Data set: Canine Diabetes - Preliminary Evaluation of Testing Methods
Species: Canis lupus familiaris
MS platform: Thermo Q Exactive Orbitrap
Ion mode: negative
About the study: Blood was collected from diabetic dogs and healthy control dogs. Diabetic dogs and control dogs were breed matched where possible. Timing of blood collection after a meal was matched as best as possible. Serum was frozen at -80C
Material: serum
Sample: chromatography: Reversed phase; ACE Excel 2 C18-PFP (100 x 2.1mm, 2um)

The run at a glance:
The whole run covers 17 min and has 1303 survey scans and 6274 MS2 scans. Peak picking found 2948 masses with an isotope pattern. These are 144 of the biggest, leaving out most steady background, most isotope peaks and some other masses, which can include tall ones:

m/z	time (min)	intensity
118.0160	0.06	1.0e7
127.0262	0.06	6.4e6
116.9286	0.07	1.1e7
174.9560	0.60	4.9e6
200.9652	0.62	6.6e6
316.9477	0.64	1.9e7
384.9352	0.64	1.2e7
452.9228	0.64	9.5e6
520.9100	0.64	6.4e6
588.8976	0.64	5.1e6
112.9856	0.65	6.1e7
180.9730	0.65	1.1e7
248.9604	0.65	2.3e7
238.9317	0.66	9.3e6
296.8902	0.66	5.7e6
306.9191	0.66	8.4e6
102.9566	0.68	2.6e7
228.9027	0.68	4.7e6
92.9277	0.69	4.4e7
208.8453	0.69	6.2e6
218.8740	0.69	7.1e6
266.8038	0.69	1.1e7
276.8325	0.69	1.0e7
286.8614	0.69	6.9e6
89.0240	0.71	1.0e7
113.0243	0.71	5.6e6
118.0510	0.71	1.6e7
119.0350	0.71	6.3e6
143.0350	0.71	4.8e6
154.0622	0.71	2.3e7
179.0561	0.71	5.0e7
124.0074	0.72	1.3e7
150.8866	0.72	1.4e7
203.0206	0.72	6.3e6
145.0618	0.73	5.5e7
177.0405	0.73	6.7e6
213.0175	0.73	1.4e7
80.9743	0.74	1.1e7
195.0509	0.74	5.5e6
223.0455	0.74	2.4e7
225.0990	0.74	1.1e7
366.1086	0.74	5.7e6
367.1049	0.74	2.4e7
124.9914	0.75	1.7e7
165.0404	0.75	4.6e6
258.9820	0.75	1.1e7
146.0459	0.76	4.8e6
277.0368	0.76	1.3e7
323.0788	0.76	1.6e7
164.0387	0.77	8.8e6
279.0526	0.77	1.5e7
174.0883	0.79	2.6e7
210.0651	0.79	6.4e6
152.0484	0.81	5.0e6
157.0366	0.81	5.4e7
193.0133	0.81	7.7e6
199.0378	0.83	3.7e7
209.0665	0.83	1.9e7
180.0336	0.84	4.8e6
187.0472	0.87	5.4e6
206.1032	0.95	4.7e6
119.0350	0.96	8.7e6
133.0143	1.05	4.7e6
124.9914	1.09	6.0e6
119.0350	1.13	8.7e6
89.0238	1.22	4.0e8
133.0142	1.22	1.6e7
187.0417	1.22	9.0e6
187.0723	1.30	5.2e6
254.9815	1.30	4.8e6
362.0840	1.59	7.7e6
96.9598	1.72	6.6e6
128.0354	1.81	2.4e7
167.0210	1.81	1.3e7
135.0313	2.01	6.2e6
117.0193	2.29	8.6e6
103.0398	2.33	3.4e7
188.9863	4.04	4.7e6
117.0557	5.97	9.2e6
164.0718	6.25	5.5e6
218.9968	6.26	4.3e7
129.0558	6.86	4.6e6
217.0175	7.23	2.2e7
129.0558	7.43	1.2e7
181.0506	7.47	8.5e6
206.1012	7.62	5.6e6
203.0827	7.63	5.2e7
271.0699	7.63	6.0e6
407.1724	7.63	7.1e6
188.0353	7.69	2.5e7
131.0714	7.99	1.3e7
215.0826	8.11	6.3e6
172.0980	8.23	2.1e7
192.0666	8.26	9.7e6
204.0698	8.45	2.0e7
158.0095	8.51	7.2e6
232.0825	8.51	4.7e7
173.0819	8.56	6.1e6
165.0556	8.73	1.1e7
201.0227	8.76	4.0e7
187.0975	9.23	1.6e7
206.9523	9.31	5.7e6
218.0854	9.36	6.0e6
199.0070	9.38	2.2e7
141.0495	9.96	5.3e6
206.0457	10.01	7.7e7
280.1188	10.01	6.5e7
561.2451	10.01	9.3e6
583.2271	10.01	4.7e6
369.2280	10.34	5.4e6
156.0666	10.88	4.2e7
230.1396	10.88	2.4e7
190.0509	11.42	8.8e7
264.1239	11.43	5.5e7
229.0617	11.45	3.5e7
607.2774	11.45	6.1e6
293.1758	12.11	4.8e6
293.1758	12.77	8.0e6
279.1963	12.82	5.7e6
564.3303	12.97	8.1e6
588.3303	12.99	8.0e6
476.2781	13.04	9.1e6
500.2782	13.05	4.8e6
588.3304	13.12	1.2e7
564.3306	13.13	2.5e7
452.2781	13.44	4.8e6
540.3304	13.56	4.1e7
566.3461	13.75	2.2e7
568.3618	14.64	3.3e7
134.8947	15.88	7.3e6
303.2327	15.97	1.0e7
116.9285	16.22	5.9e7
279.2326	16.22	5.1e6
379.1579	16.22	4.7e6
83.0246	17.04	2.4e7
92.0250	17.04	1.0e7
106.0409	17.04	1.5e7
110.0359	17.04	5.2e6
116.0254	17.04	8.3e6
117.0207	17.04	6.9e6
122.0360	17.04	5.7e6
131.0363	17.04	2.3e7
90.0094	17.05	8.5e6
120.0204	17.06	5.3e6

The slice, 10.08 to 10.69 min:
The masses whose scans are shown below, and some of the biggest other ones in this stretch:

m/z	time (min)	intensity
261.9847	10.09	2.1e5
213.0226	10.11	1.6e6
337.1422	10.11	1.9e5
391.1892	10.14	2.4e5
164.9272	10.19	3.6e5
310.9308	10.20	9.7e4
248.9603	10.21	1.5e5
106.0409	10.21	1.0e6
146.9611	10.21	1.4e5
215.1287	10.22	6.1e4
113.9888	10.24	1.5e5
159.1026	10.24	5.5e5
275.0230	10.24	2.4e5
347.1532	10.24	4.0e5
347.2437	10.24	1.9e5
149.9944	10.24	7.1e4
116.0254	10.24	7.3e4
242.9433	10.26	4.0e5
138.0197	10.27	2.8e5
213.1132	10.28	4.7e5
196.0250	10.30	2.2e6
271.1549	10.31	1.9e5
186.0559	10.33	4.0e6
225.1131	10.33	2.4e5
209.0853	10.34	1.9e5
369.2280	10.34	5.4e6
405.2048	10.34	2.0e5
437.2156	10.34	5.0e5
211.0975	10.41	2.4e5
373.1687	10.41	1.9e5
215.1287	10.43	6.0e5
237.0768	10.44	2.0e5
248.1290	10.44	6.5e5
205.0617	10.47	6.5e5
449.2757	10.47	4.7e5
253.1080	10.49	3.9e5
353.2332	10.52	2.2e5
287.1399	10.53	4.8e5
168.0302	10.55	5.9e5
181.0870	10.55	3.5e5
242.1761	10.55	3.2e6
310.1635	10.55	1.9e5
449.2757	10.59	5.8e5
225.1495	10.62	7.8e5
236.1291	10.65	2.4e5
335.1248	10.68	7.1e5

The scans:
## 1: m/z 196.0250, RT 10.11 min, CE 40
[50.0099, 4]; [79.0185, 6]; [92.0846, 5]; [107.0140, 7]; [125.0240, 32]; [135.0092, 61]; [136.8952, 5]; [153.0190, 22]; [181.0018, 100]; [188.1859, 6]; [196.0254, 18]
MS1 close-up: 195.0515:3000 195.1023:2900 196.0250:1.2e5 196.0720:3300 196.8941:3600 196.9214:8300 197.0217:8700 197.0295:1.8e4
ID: C8H6NO5-; most likely C8H7NO5 as [M-H]-. No structure assigned.
Ranked candidates for C8H7NO5 [M-H]-: 5-Nitrovanillin, COc1cc(C=O)cc([N+](=O)[O-])c1O, p=0.57; not listed, p=0.43
Annotated peaks: 79.0185 C5H3O- (loss of C3H3NO4); 125.0240 C6H5O3- (loss of C2HNO2); 153.0190 C7H5O4- (loss of HNCO); 196.0254 precursor

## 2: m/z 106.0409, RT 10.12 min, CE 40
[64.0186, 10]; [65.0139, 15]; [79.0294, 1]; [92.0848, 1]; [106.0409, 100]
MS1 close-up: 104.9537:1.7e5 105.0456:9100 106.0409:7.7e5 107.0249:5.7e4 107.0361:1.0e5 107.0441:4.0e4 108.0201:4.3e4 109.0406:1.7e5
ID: C5H4N3-; most likely C5H5N3 as [M-H]-. No structure assigned.
Ranked candidates for C5H5N3 [M-H]-: 2-(1-aminoethylidene)propanedinitrile, CC(N)=C(C#N)C#N, p=0.06; CC(CC#N)=NC#N (in silico), p=0.05; not listed, p=0.89
Annotated peaks: 64.0186 C4H2N- (loss of CH2N2); 65.0139 C3HN2- (loss of C2H3N); 79.0294 C4H3N2- (loss of HCN); 106.0409 precursor

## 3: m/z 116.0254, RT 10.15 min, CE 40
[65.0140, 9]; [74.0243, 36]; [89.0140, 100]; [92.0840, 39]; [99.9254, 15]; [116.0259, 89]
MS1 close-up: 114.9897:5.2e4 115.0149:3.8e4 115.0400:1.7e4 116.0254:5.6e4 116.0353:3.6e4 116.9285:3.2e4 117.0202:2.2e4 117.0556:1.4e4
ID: C6H2N3-; most likely C6H3N3 as [M-H]-. No structure assigned.
Ranked candidates for C6H3N3 [M-H]-: prop-1-ene-1,1,3-tricarbonitrile, N#CCC=C(C#N)C#N, p=0.10; 1H-pyrrole-3,4-dicarbonitrile, N#Cc1c[nH]cc1C#N, p=0.04; 1H-pyrrole-2,3-dicarbonitrile, N#Cc1cc[nH]c1C#N, p=0.03; not listed, p=0.83

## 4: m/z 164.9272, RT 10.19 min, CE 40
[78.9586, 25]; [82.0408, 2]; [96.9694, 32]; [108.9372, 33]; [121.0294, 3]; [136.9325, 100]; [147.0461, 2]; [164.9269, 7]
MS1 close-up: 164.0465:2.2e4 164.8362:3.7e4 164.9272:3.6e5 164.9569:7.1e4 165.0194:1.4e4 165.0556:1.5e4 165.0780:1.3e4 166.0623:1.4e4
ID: Reads as inorganic or metal-containing ion.

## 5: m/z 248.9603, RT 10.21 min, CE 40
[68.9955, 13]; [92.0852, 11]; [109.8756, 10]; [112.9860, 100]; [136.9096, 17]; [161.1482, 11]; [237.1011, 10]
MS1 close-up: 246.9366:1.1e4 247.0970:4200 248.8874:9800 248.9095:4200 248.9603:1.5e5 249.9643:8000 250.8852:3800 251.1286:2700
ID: Reads as inorganic or metal-containing ion. A better scan would help confirm this.

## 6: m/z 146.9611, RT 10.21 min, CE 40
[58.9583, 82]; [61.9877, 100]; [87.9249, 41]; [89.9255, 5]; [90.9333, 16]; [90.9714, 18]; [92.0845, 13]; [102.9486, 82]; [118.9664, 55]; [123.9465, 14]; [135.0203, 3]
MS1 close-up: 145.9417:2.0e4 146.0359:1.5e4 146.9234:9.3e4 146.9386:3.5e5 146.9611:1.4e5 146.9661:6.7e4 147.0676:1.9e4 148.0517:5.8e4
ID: Reads as inorganic or metal-containing ion. The spectrum may be mixed.

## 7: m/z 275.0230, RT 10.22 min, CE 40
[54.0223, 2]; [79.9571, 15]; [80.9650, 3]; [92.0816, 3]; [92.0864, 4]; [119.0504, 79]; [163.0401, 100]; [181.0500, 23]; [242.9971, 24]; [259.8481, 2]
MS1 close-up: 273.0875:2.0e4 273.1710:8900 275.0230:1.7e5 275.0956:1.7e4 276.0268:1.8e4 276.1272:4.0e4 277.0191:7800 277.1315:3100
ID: C10H11O7S-; most likely C10H12O7S as [M-H]-. No structure assigned. Class: Benzene and substituted derivatives.
Annotated peaks: 119.0504 C8H7O- (loss of C2H4O6S); 163.0401 C9H7O3- (loss of CH4O4S); 181.0500 C9H9O4- (loss of CH2O3S); 242.9971 C9H7O6S- (loss of CH4O)

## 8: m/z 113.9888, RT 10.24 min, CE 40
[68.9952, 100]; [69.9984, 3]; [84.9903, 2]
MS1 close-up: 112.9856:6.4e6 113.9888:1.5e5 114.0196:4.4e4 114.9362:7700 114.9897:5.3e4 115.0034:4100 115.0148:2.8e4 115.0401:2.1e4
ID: Likely Trifluoroacetic acid, O=C(O)C(F)(F)F (C2HF3O2, [M-H]-). Class: Carboxylic acids and derivatives. The selected precursor is its M+1 isotope peak.

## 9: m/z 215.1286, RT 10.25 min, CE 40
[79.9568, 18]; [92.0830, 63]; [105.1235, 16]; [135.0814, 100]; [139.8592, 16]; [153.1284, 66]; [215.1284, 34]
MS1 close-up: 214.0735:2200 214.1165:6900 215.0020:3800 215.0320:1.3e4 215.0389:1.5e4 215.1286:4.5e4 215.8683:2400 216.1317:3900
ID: C11H19O4-; most likely C11H20O4 as [M-H]-. No structure assigned.
Ranked candidates for C11H20O4 [M-H]-: Undecanedioic acid, O=C(O)CCCCCCCCCC(=O)O, p=0.17; not listed, p=0.83
Annotated peaks: 135.0814 C9H11O-; 153.1284 C10H17O- (loss of CH2O3); 215.1284 precursor

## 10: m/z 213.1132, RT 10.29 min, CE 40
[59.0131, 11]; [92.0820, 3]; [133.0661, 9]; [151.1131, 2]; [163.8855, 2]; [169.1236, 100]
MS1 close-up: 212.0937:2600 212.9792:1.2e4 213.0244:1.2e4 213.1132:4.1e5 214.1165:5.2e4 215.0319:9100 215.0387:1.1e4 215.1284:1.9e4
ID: C11H17O4-; most likely C11H18O4 as [M-H]-. No structure assigned.
Annotated peaks: 59.0131 C2H3O2- (loss of C9H14O2); 133.0661 C9H9O-; 169.1236 C10H17O2- (loss of CO2)

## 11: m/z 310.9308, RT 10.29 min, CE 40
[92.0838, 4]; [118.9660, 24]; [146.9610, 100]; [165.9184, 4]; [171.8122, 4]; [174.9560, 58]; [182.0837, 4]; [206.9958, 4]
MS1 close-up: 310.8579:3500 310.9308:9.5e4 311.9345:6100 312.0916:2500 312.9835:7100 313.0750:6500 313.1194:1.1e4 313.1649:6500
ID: Reads as inorganic or metal-containing ion.

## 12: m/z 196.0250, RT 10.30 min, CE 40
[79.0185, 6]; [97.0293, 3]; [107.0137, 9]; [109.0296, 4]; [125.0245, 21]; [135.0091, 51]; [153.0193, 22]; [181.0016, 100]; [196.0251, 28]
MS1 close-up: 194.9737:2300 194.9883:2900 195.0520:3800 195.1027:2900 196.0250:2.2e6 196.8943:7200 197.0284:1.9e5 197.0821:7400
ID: Ion formula C8H6NO5-; adduct and structure open.
Annotated peaks: 79.0185 C5H3O- (loss of C3H3NO4); 109.0296 C6H5O2- (loss of C2HNO3); 125.0245 C6H5O3- (loss of C2HNO2); 153.0193 C7H5O4- (loss of HNCO); 196.0251 precursor

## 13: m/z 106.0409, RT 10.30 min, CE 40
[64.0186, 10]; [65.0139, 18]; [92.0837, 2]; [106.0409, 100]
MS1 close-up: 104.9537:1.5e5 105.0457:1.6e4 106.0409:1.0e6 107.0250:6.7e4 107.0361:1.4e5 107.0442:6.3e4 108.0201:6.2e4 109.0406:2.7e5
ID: C5H4N3-; most likely C5H5N3 as [M-H]-. No structure assigned.
Ranked candidates for C5H5N3 [M-H]-: 2-(1-aminoethylidene)propanedinitrile, CC(N)=C(C#N)C#N, p=0.06; CC(CC#N)=NC#N (in silico), p=0.05; not listed, p=0.89
Annotated peaks: 64.0186 C4H2N- (loss of CH2N2); 65.0139 C3HN2- (loss of C2H3N); 106.0409 precursor

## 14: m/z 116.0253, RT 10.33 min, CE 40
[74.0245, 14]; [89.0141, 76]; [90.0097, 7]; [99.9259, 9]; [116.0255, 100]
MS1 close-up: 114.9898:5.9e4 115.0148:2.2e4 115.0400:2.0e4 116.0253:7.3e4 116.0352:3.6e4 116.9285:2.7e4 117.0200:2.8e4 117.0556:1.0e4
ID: C6H2N3-; most likely C6H3N3 as [M-H]-. No structure assigned.
Annotated peaks: 90.0097 C4N3- (loss of C2H2); 116.0255 precursor

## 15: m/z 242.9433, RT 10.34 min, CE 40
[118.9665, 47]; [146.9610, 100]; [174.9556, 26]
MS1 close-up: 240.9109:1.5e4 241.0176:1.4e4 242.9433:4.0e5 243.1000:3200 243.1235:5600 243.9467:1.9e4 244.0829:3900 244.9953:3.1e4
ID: Reads as inorganic or metal-containing ion.

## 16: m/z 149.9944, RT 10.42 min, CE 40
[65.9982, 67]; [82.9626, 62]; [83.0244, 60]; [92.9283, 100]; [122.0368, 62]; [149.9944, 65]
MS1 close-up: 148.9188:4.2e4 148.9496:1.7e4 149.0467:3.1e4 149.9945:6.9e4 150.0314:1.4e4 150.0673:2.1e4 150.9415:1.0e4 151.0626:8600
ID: Reads as inorganic or metal-containing ion. A better scan would help confirm this.

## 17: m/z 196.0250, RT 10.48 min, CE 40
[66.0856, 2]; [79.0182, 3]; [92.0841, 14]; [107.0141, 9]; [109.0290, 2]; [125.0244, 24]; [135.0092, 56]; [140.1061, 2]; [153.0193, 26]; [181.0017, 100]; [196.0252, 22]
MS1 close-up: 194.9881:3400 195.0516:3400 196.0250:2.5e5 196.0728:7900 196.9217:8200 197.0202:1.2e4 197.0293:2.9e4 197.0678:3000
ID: C8H6NO5-; most likely C8H7NO5 as [M-H]-. No structure assigned.
Ranked candidates for C8H7NO5 [M-H]-: 5-Nitrovanillin, COc1cc(C=O)cc([N+](=O)[O-])c1O, p=0.57; not listed, p=0.43
Annotated peaks: 125.0244 C6H5O3- (loss of C2HNO2); 153.0193 C7H5O4- (loss of HNCO); 196.0252 precursor

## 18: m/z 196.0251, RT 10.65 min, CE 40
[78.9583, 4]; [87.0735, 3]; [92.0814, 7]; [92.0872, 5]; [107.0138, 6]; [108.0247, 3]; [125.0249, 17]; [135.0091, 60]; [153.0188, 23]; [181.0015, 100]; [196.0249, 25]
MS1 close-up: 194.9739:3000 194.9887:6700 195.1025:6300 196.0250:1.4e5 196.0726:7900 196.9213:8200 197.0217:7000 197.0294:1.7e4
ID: C8H6NO5-; most likely C8H7NO5 as [M-H]-. No structure assigned.
Ranked candidates for C8H7NO5 [M-H]-: 5-Nitrovanillin, COc1cc(C=O)cc([N+](=O)[O-])c1O, p=0.57; not listed, p=0.43
Annotated peaks: 125.0249 C6H5O3- (loss of C2HNO2); 153.0188 C7H5O4- (loss of HNCO); 196.0249 precursor

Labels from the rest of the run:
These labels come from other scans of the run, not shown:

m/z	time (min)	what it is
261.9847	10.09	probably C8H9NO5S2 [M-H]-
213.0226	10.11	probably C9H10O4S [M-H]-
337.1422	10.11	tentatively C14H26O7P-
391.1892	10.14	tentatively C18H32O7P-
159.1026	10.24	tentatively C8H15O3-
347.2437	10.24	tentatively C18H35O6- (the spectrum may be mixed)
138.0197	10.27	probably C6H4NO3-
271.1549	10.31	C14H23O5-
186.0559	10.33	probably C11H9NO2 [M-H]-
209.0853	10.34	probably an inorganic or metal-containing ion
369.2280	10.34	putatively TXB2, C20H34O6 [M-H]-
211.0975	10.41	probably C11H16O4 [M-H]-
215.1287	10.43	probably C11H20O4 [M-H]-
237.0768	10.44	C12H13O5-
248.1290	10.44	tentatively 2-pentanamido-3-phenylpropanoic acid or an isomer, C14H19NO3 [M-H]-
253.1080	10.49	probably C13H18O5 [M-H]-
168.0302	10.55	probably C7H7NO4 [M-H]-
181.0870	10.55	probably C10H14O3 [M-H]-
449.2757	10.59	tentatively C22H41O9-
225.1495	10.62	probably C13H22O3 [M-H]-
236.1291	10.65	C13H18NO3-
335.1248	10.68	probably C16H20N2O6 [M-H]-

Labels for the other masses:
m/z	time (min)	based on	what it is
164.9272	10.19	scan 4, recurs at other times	probably an inorganic or metal-containing ion (perhaps background, or a peak's tail)
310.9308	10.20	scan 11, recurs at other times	probably an inorganic or metal-containing ion (perhaps background, or a peak's tail)
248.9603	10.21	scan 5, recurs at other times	probably an inorganic or metal-containing ion (perhaps background, or a peak's tail)
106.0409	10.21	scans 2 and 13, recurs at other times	probably C5H5N3 [M-H]- (perhaps background, or a peak's tail)
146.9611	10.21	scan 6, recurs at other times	probably an inorganic or metal-containing ion (perhaps background, or a peak's tail)
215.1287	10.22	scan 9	probably C11H20O4 [M-H]-
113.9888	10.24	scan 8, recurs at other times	perhaps an isotope peak of C2F3O2- (perhaps background, or a peak's tail)
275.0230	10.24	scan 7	probably C10H12O7S [M-H]-
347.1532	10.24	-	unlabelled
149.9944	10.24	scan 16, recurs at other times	probably an inorganic or metal-containing ion (perhaps background, or a peak's tail)
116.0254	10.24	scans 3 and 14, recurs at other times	probably C6H3N3 [M-H]- (perhaps background, or a peak's tail)
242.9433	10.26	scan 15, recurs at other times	probably an inorganic or metal-containing ion (perhaps background, or a peak's tail)
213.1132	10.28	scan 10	probably C11H18O4 [M-H]-
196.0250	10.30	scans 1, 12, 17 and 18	probably C8H7NO5 [M-H]-
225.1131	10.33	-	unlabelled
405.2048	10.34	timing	probably [M+Cl]- of the molecule that gives 369.2280 (putatively TXB2)
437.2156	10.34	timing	probably [M-H+HCOONa]- of the molecule that gives 369.2280 (putatively TXB2)
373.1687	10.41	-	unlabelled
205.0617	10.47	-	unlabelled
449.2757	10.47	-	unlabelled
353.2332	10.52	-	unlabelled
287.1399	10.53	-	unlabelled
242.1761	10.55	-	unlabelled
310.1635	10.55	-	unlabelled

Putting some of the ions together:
- At 10.34 min, 3 masses probably come from one molecule, putatively TXB2 (C20H34O6): 369.2280 [M-H]-, 405.2048 [M+Cl]- and 437.2156 [M-H+HCOONa]-.